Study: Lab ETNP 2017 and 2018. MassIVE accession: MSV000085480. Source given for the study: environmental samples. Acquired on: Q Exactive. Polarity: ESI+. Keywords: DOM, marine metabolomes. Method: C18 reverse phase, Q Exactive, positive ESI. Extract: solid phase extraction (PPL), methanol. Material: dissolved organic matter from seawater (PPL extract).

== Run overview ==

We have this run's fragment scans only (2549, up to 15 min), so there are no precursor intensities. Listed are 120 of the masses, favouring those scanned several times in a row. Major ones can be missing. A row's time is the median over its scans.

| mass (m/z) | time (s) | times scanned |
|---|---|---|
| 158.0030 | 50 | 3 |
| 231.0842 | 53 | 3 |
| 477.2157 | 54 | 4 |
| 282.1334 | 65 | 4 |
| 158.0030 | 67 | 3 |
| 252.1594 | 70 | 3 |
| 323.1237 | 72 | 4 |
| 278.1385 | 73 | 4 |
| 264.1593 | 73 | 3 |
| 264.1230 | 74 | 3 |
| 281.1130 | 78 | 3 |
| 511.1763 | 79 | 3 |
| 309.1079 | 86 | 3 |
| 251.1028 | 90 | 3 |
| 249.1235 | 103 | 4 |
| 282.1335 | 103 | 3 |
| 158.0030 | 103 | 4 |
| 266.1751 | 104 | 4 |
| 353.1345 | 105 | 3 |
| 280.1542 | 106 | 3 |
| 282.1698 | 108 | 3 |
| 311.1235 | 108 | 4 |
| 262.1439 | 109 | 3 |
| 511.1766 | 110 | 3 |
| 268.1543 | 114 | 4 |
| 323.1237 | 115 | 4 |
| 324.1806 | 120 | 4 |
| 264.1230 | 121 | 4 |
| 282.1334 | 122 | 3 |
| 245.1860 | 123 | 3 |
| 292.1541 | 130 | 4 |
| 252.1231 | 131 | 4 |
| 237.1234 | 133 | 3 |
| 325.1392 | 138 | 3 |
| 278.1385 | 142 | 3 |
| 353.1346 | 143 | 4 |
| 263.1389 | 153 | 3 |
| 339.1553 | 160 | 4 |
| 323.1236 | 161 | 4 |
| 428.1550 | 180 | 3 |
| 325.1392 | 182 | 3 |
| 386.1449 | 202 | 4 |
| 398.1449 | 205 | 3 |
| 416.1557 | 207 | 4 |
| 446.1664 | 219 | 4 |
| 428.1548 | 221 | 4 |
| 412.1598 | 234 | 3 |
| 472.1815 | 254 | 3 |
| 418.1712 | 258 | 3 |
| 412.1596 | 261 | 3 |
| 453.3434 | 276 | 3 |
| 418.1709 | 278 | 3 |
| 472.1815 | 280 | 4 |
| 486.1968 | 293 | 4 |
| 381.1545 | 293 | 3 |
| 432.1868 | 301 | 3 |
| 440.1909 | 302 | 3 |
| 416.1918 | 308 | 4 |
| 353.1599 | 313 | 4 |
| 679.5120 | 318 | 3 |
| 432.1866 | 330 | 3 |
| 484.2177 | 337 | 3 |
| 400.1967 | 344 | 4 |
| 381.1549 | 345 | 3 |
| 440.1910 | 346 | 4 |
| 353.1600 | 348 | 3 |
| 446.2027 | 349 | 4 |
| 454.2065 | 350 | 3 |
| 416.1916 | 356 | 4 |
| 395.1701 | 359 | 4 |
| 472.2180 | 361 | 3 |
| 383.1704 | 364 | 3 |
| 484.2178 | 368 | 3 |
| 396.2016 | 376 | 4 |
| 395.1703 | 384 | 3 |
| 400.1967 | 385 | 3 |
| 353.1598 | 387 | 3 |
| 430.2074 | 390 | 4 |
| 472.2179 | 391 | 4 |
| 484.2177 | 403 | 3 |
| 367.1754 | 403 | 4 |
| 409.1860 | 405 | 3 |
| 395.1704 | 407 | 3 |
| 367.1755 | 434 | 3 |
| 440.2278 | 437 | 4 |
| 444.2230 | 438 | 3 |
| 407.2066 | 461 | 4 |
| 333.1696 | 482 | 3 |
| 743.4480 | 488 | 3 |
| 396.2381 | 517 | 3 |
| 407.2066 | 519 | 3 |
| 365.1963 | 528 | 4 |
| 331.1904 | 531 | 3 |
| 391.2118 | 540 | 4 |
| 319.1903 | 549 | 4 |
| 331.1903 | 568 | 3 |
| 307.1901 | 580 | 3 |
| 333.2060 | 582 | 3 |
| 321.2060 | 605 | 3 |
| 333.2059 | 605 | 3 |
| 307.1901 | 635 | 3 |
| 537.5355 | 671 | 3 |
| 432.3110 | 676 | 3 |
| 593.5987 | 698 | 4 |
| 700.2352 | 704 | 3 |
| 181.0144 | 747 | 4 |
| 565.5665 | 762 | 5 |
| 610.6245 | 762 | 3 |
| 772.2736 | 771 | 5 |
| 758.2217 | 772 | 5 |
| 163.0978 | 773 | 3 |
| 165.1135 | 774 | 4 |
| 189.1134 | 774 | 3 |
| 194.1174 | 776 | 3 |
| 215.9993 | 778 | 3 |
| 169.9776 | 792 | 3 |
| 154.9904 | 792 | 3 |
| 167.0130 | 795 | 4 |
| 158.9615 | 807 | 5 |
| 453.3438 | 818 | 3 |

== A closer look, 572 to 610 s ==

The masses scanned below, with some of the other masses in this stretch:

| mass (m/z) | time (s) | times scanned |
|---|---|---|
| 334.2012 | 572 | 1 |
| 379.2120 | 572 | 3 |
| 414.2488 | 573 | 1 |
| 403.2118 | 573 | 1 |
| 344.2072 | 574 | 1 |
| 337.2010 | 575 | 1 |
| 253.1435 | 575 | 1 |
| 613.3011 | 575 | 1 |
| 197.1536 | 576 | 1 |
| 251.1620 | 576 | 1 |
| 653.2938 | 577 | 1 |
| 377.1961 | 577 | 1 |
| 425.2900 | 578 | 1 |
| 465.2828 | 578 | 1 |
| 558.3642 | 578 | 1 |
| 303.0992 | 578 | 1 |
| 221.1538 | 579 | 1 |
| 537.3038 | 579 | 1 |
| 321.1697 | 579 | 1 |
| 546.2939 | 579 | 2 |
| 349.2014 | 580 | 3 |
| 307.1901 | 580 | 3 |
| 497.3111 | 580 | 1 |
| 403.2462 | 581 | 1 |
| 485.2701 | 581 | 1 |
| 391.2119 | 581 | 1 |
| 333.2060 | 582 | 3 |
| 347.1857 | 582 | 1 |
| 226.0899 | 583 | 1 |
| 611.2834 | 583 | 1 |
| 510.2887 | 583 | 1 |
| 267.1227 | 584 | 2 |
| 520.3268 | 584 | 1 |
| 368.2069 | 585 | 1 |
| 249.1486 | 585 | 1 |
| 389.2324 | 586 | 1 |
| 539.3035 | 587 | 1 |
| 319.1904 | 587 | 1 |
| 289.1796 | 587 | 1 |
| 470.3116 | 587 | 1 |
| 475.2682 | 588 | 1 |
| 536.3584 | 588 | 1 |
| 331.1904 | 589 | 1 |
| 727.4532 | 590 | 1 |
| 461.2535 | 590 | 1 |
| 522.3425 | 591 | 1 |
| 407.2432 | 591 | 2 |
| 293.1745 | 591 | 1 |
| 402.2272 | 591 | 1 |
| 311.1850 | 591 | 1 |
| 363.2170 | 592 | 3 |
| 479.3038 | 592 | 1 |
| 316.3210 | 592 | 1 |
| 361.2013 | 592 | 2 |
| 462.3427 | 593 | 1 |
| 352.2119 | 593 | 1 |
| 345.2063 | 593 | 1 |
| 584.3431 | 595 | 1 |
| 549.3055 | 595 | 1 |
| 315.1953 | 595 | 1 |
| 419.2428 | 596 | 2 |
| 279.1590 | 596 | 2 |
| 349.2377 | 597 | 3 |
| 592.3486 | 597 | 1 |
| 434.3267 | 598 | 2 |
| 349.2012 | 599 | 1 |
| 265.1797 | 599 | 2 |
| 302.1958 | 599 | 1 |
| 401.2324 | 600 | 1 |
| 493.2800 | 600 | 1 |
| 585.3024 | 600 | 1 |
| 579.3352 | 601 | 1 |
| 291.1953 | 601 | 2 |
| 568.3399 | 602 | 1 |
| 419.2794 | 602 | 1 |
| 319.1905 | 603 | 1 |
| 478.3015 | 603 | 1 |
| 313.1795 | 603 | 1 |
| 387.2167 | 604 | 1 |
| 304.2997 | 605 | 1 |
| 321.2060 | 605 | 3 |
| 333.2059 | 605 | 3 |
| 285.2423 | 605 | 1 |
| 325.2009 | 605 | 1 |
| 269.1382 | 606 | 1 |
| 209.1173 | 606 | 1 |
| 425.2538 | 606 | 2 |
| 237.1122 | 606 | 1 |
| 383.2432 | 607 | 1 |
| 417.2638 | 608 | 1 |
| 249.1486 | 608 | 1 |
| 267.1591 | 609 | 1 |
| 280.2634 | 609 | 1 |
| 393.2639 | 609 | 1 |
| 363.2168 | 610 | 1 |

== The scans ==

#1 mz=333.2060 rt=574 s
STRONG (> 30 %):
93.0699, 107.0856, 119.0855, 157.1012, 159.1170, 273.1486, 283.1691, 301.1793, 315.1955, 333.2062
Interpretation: The ion is C20H29O4+.
Assigned peaks: 333.2062: C20H29O4+ precursor; 315.1955: C20H27O3+; 301.1793: C19H25O3+; 283.1691: C19H23O2+; 273.1486: C17H21O3+; 159.1170: C12H15+; 157.1012: C12H13+; 119.0855: C9H11+; 107.0856: C8H11+; 93.0699: C7H9+

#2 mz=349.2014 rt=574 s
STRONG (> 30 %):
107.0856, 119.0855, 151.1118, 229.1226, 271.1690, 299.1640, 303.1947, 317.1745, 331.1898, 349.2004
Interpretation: The ion is C20H29O5+.
Assigned peaks: 349.2004: C20H29O5+ precursor; 331.1898: C20H27O4+; 317.1745: C19H25O4+; 303.1947: C19H27O3+; 299.1640: C19H23O3+; 271.1690: C18H23O2+; 229.1226: C15H17O2+; 151.1118: C10H15O+; 119.0855: C9H11+; 107.0856: C8H11+

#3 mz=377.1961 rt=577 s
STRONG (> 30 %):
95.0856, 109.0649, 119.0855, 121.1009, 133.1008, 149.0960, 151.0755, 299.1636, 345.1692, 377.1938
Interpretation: The ion is C21H29O6+.
Assigned peaks: 377.1938: C21H29O6+ precursor; 345.1692: C20H25O5+; 299.1636: C19H23O3+; 151.0755: C9H11O2+; 149.0960: C10H13O+; 121.1009: C9H13+; 119.0855: C9H11+; 109.0649: C7H9O+; 95.0856: C7H11+

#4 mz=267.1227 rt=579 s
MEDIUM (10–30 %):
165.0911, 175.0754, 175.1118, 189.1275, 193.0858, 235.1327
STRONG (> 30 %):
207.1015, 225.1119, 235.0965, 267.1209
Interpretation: The ion is C14H19O5+.
Assigned peaks: 267.1209: C14H19O5+ precursor; 235.0965: C13H15O4+; 225.1119: C12H17O4+; 207.1015: C12H15O3+; 193.0858: C11H13O3+; 189.1275: C13H17O+; 175.1118: C12H15O+; 175.0754: C11H11O2+; 165.0911: C10H13O2+

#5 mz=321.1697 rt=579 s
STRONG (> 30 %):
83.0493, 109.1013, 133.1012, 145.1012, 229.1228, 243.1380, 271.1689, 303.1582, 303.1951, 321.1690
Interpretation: The ion is C18H25O5+.
Assigned peaks: 321.1690: C18H25O5+ precursor; 303.1582: C18H23O4+; 243.1380: C16H19O2+; 229.1228: C15H17O2+; 145.1012: C11H13+; 109.1013: C8H13+; 83.0493: C5H7O+

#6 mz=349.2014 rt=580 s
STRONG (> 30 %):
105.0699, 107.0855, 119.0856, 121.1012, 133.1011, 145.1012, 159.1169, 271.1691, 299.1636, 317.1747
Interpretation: The ion is C20H29O5+.
Assigned peaks: 317.1747: C19H25O4+; 299.1636: C19H23O3+; 271.1691: C18H23O2+; 159.1169: C12H15+; 145.1012: C11H13+; 121.1012: C9H13+; 119.0856: C9H11+; 107.0855: C8H11+; 105.0699: C8H9+

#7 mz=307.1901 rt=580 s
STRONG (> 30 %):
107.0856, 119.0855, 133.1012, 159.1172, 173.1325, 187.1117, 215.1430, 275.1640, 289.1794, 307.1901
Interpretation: The ion is C18H27O4+.
Assigned peaks: 307.1901: C18H27O4+ precursor; 289.1794: C18H25O3+; 275.1640: C17H23O3+; 215.1430: C15H19O+; 187.1117: C13H15O+; 173.1325: C13H17+; 159.1172: C12H15+; 119.0855: C9H11+; 107.0856: C8H11+

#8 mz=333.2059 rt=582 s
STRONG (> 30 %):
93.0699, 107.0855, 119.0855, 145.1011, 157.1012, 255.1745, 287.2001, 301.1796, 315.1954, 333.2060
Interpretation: The ion is C20H29O4+.
Assigned peaks: 333.2060: C20H29O4+ precursor; 315.1954: C20H27O3+; 301.1796: C19H25O3+; 287.2001: C19H27O2+; 255.1745: C18H23O+; 157.1012: C12H13+; 145.1011: C11H13+; 119.0855: C9H11+; 107.0855: C8H11+; 93.0699: C7H9+

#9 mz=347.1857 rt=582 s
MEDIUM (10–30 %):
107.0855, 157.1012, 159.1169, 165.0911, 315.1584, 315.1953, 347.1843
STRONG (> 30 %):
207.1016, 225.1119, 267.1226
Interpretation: The ion is C20H27O5+.
Assigned peaks: 347.1843: C20H27O5+ precursor; 315.1584: C19H23O4+; 267.1226: C14H19O5+; 225.1119: C12H17O4+; 207.1016: C12H15O3+; 165.0911: C10H13O2+; 159.1169: C12H15+; 157.1012: C12H13+; 107.0855: C8H11+

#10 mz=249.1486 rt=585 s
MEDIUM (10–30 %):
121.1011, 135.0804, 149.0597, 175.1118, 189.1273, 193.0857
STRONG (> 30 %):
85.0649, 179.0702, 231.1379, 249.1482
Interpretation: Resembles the [M+H-H2O]+ spectrum of 9a-hydroxy-3,4a,5-trimethyl-5,6,7,8,8a,9-hexahydro-4H-benzo[f][1]benzofuran-2-one (CC1=C2CC3(C)C(C)CCCC3CC2(O)OC1=O, m/z 233.1536); the precursor differs by +O. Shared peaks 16, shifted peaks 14. Ion formula C15H21O3+. The scaffold is a hypothesis.
Assigned peaks: 249.1482: C15H21O3+ precursor; 231.1379: C15H19O2+; 193.0857: C11H13O3+; 179.0702: C10H11O3+; 175.1118: C12H15O+; 149.0597: C9H9O2+; 135.0804: C9H11O+; 121.1011: C9H13+; 85.0649: C5H9O+

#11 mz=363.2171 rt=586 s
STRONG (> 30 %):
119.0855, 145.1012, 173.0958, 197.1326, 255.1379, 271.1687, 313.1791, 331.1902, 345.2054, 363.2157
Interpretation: The ion is C21H31O5+.
Assigned peaks: 363.2157: C21H31O5+ precursor; 345.2054: C21H29O4+; 331.1902: C20H27O4+; 313.1791: C20H25O3+; 271.1687: C18H23O2+; 197.1326: C15H17+; 173.0958: C12H13O+; 145.1012: C11H13+; 119.0855: C9H11+

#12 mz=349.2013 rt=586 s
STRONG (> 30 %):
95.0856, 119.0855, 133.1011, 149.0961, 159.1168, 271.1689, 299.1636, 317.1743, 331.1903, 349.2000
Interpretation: The ion is C20H29O5+.
Assigned peaks: 349.2000: C20H29O5+ precursor; 331.1903: C20H27O4+; 317.1743: C19H25O4+; 299.1636: C19H23O3+; 271.1689: C18H23O2+; 159.1168: C12H15+; 149.0961: C10H13O+; 119.0855: C9H11+; 95.0856: C7H11+

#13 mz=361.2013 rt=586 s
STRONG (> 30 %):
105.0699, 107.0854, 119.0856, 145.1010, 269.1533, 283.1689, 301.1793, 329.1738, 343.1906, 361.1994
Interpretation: The ion is C21H29O5+.
Assigned peaks: 361.1994: C21H29O5+ precursor; 343.1906: C21H27O4+; 329.1738: C20H25O4+; 301.1793: C19H25O3+; 283.1689: C19H23O2+; 269.1533: C18H21O2+; 145.1010: C11H13+; 119.0856: C9H11+; 107.0854: C8H11+; 105.0699: C8H9+

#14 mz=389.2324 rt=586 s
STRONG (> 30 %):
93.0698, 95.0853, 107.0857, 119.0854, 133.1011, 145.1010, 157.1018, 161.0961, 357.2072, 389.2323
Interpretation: The ion is C23H33O5+.
Assigned peaks: 389.2323: C23H33O5+ precursor; 357.2072: C22H29O4+; 161.0961: C11H13O+; 157.1018: C12H13+; 145.1010: C11H13+; 119.0854: C9H11+; 107.0857: C8H11+; 95.0853: C7H11+; 93.0698: C7H9+

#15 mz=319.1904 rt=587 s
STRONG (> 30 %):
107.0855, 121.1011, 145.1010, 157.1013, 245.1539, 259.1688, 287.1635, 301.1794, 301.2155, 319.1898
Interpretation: The ion is C19H27O4+.
Assigned peaks: 319.1898: C19H27O4+ precursor; 301.1794: C19H25O3+; 287.1635: C18H23O3+; 259.1688: C17H23O2+; 245.1539: C16H21O2+; 157.1013: C12H13+; 145.1010: C11H13+; 121.1011: C9H13+; 107.0855: C8H11+

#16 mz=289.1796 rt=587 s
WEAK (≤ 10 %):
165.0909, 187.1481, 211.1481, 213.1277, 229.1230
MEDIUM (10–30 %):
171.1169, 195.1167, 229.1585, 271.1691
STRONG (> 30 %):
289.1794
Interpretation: The ion is C18H25O3+.
Assigned peaks: 289.1794: C18H25O3+ precursor; 271.1691: C18H23O2+; 229.1585: C16H21O+; 229.1230: C15H17O2+; 213.1277: C15H17O+; 211.1481: C16H19+; 195.1167: C15H15+; 187.1481: C14H19+; 171.1169: C13H15+; 165.0909: C10H13O2+

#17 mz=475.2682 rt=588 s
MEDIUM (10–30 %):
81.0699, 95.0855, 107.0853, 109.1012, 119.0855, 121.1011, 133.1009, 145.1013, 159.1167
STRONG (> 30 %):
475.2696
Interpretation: Formula only (level 4): C27H38O7, [M+H]+.
Assigned peaks: 475.2696: C27H39O7+ precursor; 159.1167: C12H15+; 145.1013: C11H13+; 121.1011: C9H13+; 119.0855: C9H11+; 109.1012: C8H13+; 107.0853: C8H11+; 95.0855: C7H11+; 81.0699: C6H9+

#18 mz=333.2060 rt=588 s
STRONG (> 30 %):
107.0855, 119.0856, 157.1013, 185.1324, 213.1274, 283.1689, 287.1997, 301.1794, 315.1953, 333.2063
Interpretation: The ion is C20H29O4+.
Assigned peaks: 333.2063: C20H29O4+ precursor; 315.1953: C20H27O3+; 301.1794: C19H25O3+; 287.1997: C19H27O2+; 283.1689: C19H23O2+; 213.1274: C15H17O+; 185.1324: C14H17+; 157.1013: C12H13+; 119.0856: C9H11+; 107.0855: C8H11+

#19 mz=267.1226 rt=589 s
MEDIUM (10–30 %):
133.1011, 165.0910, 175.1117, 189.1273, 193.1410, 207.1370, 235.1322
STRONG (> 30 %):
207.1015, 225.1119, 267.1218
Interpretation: The ion is C14H19O5+.
Assigned peaks: 267.1218: C14H19O5+ precursor; 225.1119: C12H17O4+; 207.1015: C12H15O3+; 189.1273: C13H17O+; 175.1117: C12H15O+; 165.0910: C10H13O2+

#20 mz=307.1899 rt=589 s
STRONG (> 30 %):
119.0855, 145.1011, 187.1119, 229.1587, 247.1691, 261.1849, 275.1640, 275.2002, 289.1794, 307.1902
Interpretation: The ion is C18H27O4+.
Assigned peaks: 307.1902: C18H27O4+ precursor; 289.1794: C18H25O3+; 275.1640: C17H23O3+; 261.1849: C17H25O2+; 247.1691: C16H23O2+; 229.1587: C16H21O+; 187.1119: C13H15O+; 145.1011: C11H13+; 119.0855: C9H11+

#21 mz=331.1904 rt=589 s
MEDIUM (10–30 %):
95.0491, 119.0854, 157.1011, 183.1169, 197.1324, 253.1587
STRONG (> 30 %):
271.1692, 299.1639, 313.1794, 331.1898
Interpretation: The ion is C20H27O4+.
Assigned peaks: 331.1898: C20H27O4+ precursor; 313.1794: C20H25O3+; 299.1639: C19H23O3+; 271.1692: C18H23O2+; 253.1587: C18H21O+; 197.1324: C15H17+; 183.1169: C14H15+; 157.1011: C12H13+; 119.0854: C9H11+; 95.0491: C6H7O+

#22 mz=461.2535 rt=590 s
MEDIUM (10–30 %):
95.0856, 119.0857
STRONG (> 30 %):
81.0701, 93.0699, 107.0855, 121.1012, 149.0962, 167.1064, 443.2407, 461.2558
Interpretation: The ion is C26H37O7+.
Assigned peaks: 461.2558: C26H37O7+ precursor; 167.1064: C10H15O2+; 149.0962: C10H13O+; 121.1012: C9H13+; 119.0857: C9H11+; 107.0855: C8H11+; 95.0856: C7H11+; 93.0699: C7H9+; 81.0701: C6H9+

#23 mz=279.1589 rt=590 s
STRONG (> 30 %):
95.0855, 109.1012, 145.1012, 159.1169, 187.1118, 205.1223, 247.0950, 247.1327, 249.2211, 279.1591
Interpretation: The ion is C16H23O4+.
Assigned peaks: 279.1591: C16H23O4+ precursor; 247.1327: C15H19O3+; 205.1223: C13H17O2+; 187.1118: C13H15O+; 159.1169: C12H15+; 145.1012: C11H13+; 109.1012: C8H13+; 95.0855: C7H11+

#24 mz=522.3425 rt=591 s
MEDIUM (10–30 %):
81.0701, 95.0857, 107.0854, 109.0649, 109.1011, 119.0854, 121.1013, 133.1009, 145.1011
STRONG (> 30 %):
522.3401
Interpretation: Best ion formula, uncertain: C29H48NO7+.
Assigned peaks: 522.3401: C29H48NO7+ precursor; 145.1011: C11H13+; 121.1013: C9H13+; 119.0854: C9H11+; 109.1011: C8H13+; 109.0649: C7H9O+; 107.0854: C8H11+; 95.0857: C7H11+; 81.0701: C6H9+

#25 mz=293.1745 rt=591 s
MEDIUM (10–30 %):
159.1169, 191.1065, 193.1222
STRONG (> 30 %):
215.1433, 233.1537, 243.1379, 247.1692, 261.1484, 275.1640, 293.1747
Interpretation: C17H25O4+; most likely C17H24O4 as [M+H]+. No structure assigned.
Assigned peaks: 293.1747: C17H25O4+ precursor; 275.1640: C17H23O3+; 261.1484: C16H21O3+; 247.1692: C16H23O2+; 243.1379: C16H19O2+; 233.1537: C15H21O2+; 215.1433: C15H19O+; 193.1222: C12H17O2+; 191.1065: C12H15O2+; 159.1169: C12H15+

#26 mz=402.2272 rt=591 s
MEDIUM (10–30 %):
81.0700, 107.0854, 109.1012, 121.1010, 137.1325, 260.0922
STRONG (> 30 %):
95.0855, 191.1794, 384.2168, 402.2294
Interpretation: The ion is C23H32NO5+.
Assigned peaks: 402.2294: C23H32NO5+ precursor; 384.2168: C23H30NO4+; 260.0922: C14H14NO4+; 191.1794: C14H23+; 137.1325: C10H17+; 121.1010: C9H13+; 109.1012: C8H13+; 107.0854: C8H11+; 95.0855: C7H11+; 81.0700: C6H9+

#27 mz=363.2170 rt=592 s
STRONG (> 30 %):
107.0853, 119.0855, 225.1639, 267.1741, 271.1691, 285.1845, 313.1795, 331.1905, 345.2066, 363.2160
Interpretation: The ion is C21H31O5+.
Assigned peaks: 363.2160: C21H31O5+ precursor; 345.2066: C21H29O4+; 331.1905: C20H27O4+; 313.1795: C20H25O3+; 285.1845: C19H25O2+; 271.1691: C18H23O2+; 267.1741: C19H23O+; 225.1639: C17H21+; 119.0855: C9H11+; 107.0853: C8H11+

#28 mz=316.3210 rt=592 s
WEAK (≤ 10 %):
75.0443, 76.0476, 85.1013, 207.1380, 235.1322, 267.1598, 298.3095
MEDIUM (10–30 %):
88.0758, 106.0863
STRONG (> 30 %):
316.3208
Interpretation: The ion is C19H42NO2+.
Assigned peaks: 316.3208: C19H42NO2+ precursor; 298.3095: C19H40NO+; 85.1013: C6H13+; 75.0443: C3H7O2+

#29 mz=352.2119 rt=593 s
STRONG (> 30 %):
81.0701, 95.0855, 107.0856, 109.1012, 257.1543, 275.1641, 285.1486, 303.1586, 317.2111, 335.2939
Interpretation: C19H30NO5+; most likely C19H26O5 as [M+NH4]+. No structure assigned.
Assigned peaks: 303.1586: C18H23O4+; 285.1486: C18H21O3+; 275.1641: C17H23O3+; 257.1543: C17H21O2+; 109.1012: C8H13+; 107.0856: C8H11+; 95.0855: C7H11+; 81.0701: C6H9+

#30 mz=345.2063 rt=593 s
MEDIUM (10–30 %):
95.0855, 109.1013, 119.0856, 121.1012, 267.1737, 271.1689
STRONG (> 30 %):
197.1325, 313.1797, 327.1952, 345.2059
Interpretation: The ion is C21H29O4+.
Assigned peaks: 345.2059: C21H29O4+ precursor; 327.1952: C21H27O3+; 313.1797: C20H25O3+; 271.1689: C18H23O2+; 267.1737: C19H23O+; 197.1325: C15H17+; 121.1012: C9H13+; 119.0856: C9H11+; 109.1013: C8H13+; 95.0855: C7H11+

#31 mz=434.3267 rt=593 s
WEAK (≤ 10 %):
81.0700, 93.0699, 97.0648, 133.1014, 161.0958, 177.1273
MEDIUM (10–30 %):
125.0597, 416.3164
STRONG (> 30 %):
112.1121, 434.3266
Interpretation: The ion is C26H44NO4+.
Assigned peaks: 434.3266: C26H44NO4+ precursor; 416.3164: C26H42NO3+; 125.0597: C7H9O2+; 112.1121: C7H14N+; 97.0648: C6H9O+; 81.0700: C6H9+

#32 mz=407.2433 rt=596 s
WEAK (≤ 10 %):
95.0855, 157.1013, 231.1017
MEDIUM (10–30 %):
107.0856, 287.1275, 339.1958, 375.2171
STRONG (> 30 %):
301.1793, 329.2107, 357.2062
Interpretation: C23H35O6+; most likely C23H34O6 as [M+H]+. No structure assigned.
Assigned peaks: 375.2171: C22H31O5+; 357.2062: C22H29O4+; 339.1958: C22H27O3+; 329.2107: C21H29O3+; 301.1793: C19H25O3+; 231.1017: C14H15O3+; 157.1013: C12H13+; 107.0856: C8H11+; 95.0855: C7H11+

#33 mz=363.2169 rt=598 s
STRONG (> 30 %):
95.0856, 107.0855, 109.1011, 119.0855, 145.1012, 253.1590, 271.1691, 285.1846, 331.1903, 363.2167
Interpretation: C21H31O5+; most likely C21H30O5 as [M+H]+. No structure assigned.
Assigned peaks: 363.2167: C21H31O5+ precursor; 331.1903: C20H27O4+; 285.1846: C19H25O2+; 271.1691: C18H23O2+; 253.1590: C18H21O+; 145.1012: C11H13+; 119.0855: C9H11+; 109.1011: C8H13+; 107.0855: C8H11+; 95.0856: C7H11+

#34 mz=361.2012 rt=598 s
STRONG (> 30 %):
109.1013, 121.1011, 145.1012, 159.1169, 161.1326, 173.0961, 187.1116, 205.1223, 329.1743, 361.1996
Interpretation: The ion is C21H29O5+.
Assigned peaks: 361.1996: C21H29O5+ precursor; 329.1743: C20H25O4+; 205.1223: C13H17O2+; 187.1116: C13H15O+; 173.0961: C12H13O+; 161.1326: C12H17+; 159.1169: C12H15+; 145.1012: C11H13+; 121.1011: C9H13+; 109.1013: C8H13+

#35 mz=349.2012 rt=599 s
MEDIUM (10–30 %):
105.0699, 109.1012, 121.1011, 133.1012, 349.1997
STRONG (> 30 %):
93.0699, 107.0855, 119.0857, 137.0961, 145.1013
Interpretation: The ion is C20H29O5+.
Assigned peaks: 349.1997: C20H29O5+ precursor; 145.1013: C11H13+; 137.0961: C9H13O+; 121.1011: C9H13+; 119.0857: C9H11+; 109.1012: C8H13+; 107.0855: C8H11+; 105.0699: C8H9+; 93.0699: C7H9+

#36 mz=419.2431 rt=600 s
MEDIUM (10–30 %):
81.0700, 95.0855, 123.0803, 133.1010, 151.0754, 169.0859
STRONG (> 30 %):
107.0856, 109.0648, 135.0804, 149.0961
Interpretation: The ion is C24H35O6+.
Assigned peaks: 169.0859: C9H13O3+; 151.0754: C9H11O2+; 149.0961: C10H13O+; 135.0804: C9H11O+; 123.0803: C8H11O+; 109.0648: C7H9O+; 107.0856: C8H11+; 95.0855: C7H11+; 81.0700: C6H9+

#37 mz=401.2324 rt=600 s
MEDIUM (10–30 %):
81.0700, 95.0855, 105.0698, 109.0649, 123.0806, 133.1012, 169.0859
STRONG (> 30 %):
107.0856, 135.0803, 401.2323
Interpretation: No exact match. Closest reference: Canrenoic acid, CC12CCC(=O)C=C1C=CC1C2CCC2(C)C1CCC2(O)CCC(=O)O ([M+H]+ 359.2217), shifted by +42.0106 (+C2H2O). 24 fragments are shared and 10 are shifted. Ion C24H33O5+, neutral C24H32O5. The link is tentative.
Assigned peaks: 401.2323: C24H33O5+ precursor; 135.0803: C9H11O+; 123.0806: C8H11O+; 109.0649: C7H9O+; 107.0856: C8H11+; 105.0698: C8H9+; 95.0855: C7H11+; 81.0700: C6H9+

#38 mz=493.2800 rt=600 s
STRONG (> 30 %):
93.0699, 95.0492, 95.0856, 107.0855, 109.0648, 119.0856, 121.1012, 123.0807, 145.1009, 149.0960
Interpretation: The ion is C27H41O8+.
Assigned peaks: 149.0960: C10H13O+; 145.1009: C11H13+; 123.0807: C8H11O+; 121.1012: C9H13+; 119.0856: C9H11+; 109.0648: C7H9O+; 107.0855: C8H11+; 95.0856: C7H11+; 95.0492: C6H7O+; 93.0699: C7H9+

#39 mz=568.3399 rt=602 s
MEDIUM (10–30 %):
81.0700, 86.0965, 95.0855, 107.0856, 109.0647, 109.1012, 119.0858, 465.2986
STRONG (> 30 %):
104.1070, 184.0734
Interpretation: Fragments are those of a lysophosphatidylcholine. Mass fits LPC 22:6, C30H50NO7P, as [M+H]+. The chain is known only by its carbons and double bonds.
Assigned peaks: 184.0734: C5H15NO4P+; 119.0858: C9H11+; 109.1012: C8H13+; 109.0647: C7H9O+; 107.0856: C8H11+; 104.1070: C5H14NO+; 95.0855: C7H11+; 86.0965: C5H12N+; 81.0700: C6H9+

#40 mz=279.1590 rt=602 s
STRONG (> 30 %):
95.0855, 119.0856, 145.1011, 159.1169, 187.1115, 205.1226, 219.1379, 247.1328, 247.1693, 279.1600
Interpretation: C16H23O4+; most likely C16H22O4 as [M+H]+. No structure assigned.
Assigned peaks: 279.1600: C16H23O4+ precursor; 247.1328: C15H19O3+; 219.1379: C14H19O2+; 205.1226: C13H17O2+; 187.1115: C13H15O+; 159.1169: C12H15+; 145.1011: C11H13+; 119.0856: C9H11+; 95.0855: C7H11+

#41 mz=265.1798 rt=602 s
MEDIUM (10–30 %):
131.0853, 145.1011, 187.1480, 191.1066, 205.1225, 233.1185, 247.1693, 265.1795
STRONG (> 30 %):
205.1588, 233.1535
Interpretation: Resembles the [M+H-2H2O]+ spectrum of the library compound (COC(=O)C1=CC(O)C23OOC1CC2(C)CCC3C(C)C, m/z 261.1485); the precursor differs by +H4. (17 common, 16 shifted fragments) Ion formula C16H25O3+. Treat the relationship as a lead only.
Assigned peaks: 265.1795: C16H25O3+ precursor; 247.1693: C16H23O2+; 233.1535: C15H21O2+; 205.1588: C14H21O+; 191.1066: C12H15O2+; 187.1480: C14H19+; 145.1011: C11H13+; 131.0853: C10H11+

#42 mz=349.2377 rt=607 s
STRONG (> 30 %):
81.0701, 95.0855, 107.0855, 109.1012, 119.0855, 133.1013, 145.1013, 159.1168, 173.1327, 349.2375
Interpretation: The ion is C21H33O4+.
Assigned peaks: 349.2375: C21H33O4+ precursor; 173.1327: C13H17+; 159.1168: C12H15+; 145.1013: C11H13+; 119.0855: C9H11+; 109.1012: C8H13+; 107.0855: C8H11+; 95.0855: C7H11+; 81.0701: C6H9+

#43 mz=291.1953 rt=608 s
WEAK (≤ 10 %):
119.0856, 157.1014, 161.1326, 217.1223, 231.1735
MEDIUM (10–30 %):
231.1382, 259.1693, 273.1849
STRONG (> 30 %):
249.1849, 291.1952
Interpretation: The ion is C18H27O3+.
Assigned peaks: 291.1952: C18H27O3+ precursor; 273.1849: C18H25O2+; 259.1693: C17H23O2+; 249.1849: C16H25O2+; 231.1735: C16H23O+; 231.1382: C15H19O2+; 217.1223: C14H17O2+; 161.1326: C12H17+; 157.1014: C12H13+; 119.0856: C9H11+

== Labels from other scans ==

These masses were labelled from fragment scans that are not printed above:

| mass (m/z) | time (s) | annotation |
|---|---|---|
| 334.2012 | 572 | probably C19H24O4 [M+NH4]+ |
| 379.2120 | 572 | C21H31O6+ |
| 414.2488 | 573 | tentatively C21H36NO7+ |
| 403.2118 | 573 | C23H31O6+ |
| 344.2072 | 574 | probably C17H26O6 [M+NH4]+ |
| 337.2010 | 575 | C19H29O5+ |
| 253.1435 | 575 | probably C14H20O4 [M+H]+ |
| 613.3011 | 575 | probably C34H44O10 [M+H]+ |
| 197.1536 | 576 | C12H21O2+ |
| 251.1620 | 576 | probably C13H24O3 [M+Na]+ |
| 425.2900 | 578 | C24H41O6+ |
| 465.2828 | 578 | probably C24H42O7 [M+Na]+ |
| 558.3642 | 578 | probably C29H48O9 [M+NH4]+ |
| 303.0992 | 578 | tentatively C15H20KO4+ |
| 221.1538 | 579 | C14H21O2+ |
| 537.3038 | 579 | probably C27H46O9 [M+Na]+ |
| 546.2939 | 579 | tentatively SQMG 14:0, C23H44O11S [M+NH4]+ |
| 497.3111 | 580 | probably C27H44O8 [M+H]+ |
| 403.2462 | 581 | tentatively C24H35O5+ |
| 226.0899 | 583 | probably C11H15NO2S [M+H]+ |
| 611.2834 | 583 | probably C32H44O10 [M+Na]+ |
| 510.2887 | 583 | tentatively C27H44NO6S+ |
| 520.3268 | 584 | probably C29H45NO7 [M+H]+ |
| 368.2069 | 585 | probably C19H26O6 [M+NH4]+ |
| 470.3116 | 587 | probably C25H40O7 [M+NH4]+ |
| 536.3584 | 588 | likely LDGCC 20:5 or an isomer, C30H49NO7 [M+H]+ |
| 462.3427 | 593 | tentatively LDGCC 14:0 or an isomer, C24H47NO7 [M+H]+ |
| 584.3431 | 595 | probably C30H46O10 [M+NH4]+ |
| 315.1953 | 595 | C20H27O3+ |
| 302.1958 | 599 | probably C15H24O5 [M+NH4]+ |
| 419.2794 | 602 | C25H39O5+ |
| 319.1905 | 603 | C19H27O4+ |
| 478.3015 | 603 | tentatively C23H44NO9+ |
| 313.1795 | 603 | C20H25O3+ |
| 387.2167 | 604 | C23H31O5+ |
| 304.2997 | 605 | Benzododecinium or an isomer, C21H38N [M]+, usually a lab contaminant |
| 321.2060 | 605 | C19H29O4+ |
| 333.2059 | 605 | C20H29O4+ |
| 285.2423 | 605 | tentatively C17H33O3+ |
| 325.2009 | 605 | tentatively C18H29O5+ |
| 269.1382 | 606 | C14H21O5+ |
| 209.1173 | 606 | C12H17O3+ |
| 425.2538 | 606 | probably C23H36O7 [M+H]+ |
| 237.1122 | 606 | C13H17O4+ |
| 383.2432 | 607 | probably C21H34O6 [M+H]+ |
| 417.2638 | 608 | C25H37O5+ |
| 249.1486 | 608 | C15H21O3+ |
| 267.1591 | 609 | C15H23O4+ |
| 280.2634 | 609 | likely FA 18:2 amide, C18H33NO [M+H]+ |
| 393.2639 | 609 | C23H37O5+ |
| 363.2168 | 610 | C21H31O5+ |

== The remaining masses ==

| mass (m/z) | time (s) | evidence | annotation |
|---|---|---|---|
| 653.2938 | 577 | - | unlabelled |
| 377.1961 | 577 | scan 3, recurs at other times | C21H29O6+ (perhaps background, or a peak's tail) |
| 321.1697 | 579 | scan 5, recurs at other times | C18H25O5+ (perhaps background, or a peak's tail) |
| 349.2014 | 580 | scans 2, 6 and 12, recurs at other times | C20H29O5+ (perhaps background, or a peak's tail) |
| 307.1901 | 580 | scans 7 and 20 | C18H27O4+ |
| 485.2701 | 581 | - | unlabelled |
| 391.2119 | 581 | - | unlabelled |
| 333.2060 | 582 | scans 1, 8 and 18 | C20H29O4+ |
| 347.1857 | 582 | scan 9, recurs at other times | C20H27O5+ (perhaps background, or a peak's tail) |
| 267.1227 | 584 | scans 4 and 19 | C14H19O5+ |
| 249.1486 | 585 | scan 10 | C15H21O3+ |
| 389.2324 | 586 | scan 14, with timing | probably [M+H-H2O]+ of the molecule that gives 407.2432 (C23H34O6) |
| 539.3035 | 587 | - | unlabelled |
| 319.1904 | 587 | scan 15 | C19H27O4+ |
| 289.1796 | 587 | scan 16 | C18H25O3+ |
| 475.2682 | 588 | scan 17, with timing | probably C27H38O7 [M+H]+, though it may just be [M+Na]+ of the molecule that gives 470.3116 (C25H40O7) |
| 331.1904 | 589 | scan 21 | C20H27O4+ |
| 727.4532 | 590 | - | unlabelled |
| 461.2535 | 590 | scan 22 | C26H37O7+ |
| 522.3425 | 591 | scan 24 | tentatively C29H48NO7+ |
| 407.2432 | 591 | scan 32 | probably C23H34O6 [M+H]+ |
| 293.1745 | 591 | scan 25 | probably C17H24O4 [M+H]+ |
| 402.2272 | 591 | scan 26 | C23H32NO5+ |
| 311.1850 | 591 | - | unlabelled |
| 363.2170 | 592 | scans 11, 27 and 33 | probably C21H30O5 [M+H]+ |
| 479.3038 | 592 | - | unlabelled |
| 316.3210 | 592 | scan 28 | C19H42NO2+ |
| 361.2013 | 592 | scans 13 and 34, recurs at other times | C21H29O5+ (perhaps background, or a peak's tail) |
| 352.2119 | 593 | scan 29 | probably C19H26O5 [M+NH4]+ |
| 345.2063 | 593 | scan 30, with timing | probably [M+H-H2O]+ of the molecule that gives 363.2170 (C21H30O5) |
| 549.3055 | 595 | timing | probably [M+H-H2O]+ of the molecule that gives 584.3431 (C30H46O10) |
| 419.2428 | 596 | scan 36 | C24H35O6+ |
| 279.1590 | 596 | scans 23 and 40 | probably C16H22O4 [M+H]+ |
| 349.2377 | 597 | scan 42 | C21H33O4+ |
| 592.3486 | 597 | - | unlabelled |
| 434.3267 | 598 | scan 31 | C26H44NO4+ |
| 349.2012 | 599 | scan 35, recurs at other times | C20H29O5+ (perhaps background, or a peak's tail) |
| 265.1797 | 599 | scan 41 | C16H25O3+ |
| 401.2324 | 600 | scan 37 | probably C24H32O5 [M+H]+ |
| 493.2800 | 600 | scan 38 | C27H41O8+ |
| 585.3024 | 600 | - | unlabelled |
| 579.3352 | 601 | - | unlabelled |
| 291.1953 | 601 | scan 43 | C18H27O3+ |
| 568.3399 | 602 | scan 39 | LPC 22:6, C30H50NO7P [M+H]+ |

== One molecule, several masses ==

- At 591 s, 2 masses probably come from one molecule, C23H34O6: 407.2432 [M+H]+ and 389.2324 [M+H-H2O]+.
- At 592 s, 2 masses probably come from one molecule, C21H30O5: 363.2170 [M+H]+ and 345.2063 [M+H-H2O]+.
- At 595 s, 2 masses probably come from one molecule, C30H46O10: 584.3431 [M+NH4]+ and 549.3055 [M+H-H2O]+.